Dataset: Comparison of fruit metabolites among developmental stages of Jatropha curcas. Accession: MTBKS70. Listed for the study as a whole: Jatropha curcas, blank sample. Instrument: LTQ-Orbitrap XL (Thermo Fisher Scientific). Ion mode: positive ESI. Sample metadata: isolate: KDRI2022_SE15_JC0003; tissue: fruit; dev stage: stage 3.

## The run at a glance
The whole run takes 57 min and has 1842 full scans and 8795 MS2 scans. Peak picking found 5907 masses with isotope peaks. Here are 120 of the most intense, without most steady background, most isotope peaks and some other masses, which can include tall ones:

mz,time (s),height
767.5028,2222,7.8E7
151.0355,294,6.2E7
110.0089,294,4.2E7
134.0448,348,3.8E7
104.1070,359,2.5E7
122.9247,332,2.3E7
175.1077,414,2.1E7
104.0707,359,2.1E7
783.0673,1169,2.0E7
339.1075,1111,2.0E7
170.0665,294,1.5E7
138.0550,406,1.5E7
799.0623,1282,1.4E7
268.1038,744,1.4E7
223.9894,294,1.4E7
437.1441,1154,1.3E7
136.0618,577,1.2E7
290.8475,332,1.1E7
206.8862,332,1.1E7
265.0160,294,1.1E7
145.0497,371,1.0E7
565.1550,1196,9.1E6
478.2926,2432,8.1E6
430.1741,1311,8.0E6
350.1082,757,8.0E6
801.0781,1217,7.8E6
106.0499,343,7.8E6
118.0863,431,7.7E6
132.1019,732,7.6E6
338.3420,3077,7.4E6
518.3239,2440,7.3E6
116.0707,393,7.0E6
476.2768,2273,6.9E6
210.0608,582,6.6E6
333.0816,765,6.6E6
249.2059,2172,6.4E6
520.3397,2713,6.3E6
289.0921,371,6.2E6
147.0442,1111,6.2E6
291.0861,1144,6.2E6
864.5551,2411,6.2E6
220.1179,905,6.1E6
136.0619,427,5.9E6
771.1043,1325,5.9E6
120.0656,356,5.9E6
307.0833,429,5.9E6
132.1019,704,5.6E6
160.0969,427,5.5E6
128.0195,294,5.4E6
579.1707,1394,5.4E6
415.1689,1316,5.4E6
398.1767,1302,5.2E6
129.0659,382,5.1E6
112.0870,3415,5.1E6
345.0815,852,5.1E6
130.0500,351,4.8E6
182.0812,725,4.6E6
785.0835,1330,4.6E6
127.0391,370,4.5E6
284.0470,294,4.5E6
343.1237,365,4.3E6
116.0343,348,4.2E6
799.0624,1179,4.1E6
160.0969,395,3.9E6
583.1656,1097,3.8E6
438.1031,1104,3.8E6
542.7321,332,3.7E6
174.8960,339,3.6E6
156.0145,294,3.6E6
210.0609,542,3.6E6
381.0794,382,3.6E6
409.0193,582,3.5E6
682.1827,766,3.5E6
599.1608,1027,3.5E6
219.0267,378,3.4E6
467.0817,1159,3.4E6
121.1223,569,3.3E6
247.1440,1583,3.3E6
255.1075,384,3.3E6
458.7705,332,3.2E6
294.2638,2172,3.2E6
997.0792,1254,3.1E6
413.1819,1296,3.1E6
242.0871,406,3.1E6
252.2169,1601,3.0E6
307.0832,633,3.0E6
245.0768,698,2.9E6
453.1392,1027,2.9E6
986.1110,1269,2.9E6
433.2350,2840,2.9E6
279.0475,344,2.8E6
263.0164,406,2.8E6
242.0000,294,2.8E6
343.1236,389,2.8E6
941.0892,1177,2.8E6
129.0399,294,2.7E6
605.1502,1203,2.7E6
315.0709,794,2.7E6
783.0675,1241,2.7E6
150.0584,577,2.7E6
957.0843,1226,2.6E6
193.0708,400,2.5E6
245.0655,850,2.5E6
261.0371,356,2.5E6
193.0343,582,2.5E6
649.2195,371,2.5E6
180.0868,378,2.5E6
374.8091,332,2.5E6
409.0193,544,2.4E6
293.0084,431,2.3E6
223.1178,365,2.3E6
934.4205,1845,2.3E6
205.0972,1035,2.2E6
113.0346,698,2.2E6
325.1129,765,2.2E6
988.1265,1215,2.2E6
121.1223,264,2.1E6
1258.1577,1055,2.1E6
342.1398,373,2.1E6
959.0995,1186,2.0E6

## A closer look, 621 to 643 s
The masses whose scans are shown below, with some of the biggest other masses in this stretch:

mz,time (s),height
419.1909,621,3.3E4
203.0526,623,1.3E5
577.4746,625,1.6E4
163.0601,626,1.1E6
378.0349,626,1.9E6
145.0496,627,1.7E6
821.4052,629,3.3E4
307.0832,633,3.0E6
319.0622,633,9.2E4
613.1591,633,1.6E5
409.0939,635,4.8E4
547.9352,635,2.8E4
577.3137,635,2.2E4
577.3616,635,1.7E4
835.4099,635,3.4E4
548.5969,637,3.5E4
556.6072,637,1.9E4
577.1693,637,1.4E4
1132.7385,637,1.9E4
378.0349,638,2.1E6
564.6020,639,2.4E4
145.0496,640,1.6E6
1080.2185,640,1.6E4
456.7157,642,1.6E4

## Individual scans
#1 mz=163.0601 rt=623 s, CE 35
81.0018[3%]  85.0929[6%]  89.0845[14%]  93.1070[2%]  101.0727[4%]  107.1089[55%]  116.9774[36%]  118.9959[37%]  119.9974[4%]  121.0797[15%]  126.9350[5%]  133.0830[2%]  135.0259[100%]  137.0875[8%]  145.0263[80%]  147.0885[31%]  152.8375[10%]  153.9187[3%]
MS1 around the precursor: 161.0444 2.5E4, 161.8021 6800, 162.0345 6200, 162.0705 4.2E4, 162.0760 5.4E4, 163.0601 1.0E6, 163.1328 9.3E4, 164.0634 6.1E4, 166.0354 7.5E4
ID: Best ion formula, uncertain: C6H11O5+. This ion alone may not settle the call. Some main peaks are unassigned, so the spectrum may be mixed.

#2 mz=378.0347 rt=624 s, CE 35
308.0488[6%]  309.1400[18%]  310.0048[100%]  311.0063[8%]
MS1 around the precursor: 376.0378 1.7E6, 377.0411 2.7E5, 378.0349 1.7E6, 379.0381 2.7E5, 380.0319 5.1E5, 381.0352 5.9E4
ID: Reads as inorganic or metal-containing ion. This scan alone may not settle the call. Estimated probability 0.78.

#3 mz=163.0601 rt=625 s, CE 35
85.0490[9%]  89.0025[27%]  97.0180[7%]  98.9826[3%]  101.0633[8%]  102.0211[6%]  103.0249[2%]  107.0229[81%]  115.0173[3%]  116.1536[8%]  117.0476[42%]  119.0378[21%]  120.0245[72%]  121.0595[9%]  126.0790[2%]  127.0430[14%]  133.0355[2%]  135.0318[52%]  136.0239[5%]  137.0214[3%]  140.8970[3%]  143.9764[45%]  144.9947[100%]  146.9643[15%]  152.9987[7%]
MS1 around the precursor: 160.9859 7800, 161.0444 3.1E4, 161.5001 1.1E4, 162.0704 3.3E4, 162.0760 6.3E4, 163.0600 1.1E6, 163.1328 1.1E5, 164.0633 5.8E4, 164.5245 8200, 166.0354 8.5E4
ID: Best ion formula, uncertain: C6H11O5+. This ion alone may not settle the call. Some main peaks are unassigned, so the spectrum may be mixed.

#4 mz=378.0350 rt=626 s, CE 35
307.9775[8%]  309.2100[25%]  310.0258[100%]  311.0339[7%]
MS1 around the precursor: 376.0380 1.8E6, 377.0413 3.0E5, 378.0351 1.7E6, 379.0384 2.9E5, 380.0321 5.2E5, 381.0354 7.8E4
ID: Reads as inorganic or metal-containing ion. This scan alone may not settle the call. Estimated probability 0.78.

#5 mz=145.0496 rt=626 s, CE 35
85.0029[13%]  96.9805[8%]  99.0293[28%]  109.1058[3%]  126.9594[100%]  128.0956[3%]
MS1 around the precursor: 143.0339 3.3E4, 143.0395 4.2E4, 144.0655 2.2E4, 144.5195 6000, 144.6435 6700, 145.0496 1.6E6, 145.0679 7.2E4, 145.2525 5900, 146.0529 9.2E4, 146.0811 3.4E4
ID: Best ion formula, uncertain: C6H9O4+. This scan alone may not settle the call. Some main peaks are unassigned, so the spectrum may be mixed.

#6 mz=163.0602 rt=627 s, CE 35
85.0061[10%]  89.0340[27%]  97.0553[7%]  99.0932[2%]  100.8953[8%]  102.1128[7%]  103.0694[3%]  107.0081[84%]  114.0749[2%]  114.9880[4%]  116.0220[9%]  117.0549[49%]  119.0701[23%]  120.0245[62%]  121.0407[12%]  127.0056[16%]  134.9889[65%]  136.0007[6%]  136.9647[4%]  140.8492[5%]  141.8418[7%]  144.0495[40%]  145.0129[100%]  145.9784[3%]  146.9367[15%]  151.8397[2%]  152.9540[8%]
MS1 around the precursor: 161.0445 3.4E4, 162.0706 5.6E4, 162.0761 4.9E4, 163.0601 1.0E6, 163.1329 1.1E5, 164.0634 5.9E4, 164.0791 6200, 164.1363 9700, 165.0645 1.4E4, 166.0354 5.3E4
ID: The ion is C6H11O5+. This ion alone may not settle the call. Some main peaks are unassigned, so the spectrum may be mixed.

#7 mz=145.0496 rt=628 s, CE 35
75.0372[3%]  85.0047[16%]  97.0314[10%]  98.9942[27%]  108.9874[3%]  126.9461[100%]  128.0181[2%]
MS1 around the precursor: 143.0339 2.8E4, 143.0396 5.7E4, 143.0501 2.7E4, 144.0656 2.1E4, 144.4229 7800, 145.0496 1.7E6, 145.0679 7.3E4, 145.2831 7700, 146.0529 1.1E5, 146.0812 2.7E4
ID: Best ion formula, uncertain: C6H9O4+. This scan alone may not settle the call. Some main peaks are unassigned, so the spectrum may be mixed.

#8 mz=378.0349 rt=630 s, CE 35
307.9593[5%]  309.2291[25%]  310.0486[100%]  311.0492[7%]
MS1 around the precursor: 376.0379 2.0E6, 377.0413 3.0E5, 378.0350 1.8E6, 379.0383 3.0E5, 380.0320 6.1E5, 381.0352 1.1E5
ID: Reads as inorganic or metal-containing ion. This scan alone may not settle the call. Estimated probability 0.78.

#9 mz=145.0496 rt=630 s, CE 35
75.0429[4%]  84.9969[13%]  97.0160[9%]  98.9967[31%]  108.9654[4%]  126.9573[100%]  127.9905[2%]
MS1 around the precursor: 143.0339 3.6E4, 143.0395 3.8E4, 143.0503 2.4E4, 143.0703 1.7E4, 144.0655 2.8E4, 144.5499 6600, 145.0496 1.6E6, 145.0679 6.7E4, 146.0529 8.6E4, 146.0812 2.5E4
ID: Best ion formula, uncertain: C6H9O4+. This scan alone may not settle the call. Some main peaks are unassigned, so the spectrum may be mixed.

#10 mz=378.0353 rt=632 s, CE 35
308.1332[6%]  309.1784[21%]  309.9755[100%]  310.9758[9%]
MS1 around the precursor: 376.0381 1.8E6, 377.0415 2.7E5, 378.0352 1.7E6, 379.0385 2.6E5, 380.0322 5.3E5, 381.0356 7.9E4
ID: Reads as inorganic or metal-containing ion. This scan alone may not settle the call. Estimated probability 0.78.

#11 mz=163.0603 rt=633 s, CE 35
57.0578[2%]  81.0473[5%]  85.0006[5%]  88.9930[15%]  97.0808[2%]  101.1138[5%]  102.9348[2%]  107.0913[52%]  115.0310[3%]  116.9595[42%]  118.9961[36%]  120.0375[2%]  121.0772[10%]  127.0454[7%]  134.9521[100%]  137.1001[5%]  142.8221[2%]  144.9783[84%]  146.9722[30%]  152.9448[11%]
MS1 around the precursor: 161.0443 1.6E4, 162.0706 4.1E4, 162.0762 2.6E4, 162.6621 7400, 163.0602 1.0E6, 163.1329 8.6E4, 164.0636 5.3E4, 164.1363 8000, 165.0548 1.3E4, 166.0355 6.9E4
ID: Best ion formula, uncertain: C6H11O5+. This scan alone may not settle the call. Some main peaks are unassigned, so the spectrum may be mixed.

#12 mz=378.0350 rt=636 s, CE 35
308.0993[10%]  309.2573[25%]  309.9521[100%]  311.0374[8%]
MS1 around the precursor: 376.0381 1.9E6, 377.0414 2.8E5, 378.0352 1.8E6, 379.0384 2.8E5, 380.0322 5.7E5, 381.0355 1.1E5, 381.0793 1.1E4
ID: Reads as inorganic or metal-containing ion. This scan alone may not settle the call. Estimated probability 0.78.

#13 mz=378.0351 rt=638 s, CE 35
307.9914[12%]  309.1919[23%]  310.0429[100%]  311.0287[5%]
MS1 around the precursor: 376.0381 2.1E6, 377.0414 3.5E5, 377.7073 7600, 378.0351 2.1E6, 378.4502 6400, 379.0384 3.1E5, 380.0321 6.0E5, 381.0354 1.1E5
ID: Reads as inorganic or metal-containing ion. This scan alone may not settle the call. Estimated probability 0.78.

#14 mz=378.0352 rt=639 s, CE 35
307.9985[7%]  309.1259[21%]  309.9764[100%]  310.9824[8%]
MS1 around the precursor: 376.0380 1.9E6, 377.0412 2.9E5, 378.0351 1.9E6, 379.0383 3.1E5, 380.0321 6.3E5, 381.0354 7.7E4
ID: Reads as inorganic or metal-containing ion. This scan alone may not settle the call. Estimated probability 0.78.

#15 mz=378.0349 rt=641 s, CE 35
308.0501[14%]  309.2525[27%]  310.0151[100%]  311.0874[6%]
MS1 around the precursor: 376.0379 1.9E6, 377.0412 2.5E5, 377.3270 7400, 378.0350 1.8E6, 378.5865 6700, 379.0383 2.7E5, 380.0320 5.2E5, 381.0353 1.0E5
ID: Reads as inorganic or metal-containing ion. This scan alone may not settle the call. Estimated probability 0.78.

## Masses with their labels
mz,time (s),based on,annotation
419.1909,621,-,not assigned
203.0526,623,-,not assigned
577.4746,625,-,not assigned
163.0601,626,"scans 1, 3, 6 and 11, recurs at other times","tentatively C6H11O5+ (the spectrum may be mixed) (perhaps background, or a peak's tail)"
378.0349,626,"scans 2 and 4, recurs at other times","probably an inorganic or metal-containing ion (perhaps background, or a peak's tail)"
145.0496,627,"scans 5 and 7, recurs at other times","tentatively C6H9O4+ (the spectrum may be mixed) (perhaps background, or a peak's tail)"
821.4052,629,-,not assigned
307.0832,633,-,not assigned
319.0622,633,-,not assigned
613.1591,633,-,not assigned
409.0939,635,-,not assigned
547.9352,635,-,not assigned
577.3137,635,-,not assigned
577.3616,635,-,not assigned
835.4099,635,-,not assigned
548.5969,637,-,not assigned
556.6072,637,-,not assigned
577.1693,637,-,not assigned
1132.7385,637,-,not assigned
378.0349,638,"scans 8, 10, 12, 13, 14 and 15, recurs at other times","probably an inorganic or metal-containing ion (perhaps background, or a peak's tail)"
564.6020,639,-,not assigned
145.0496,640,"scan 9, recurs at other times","tentatively C6H9O4+ (the spectrum may be mixed) (perhaps background, or a peak's tail)"
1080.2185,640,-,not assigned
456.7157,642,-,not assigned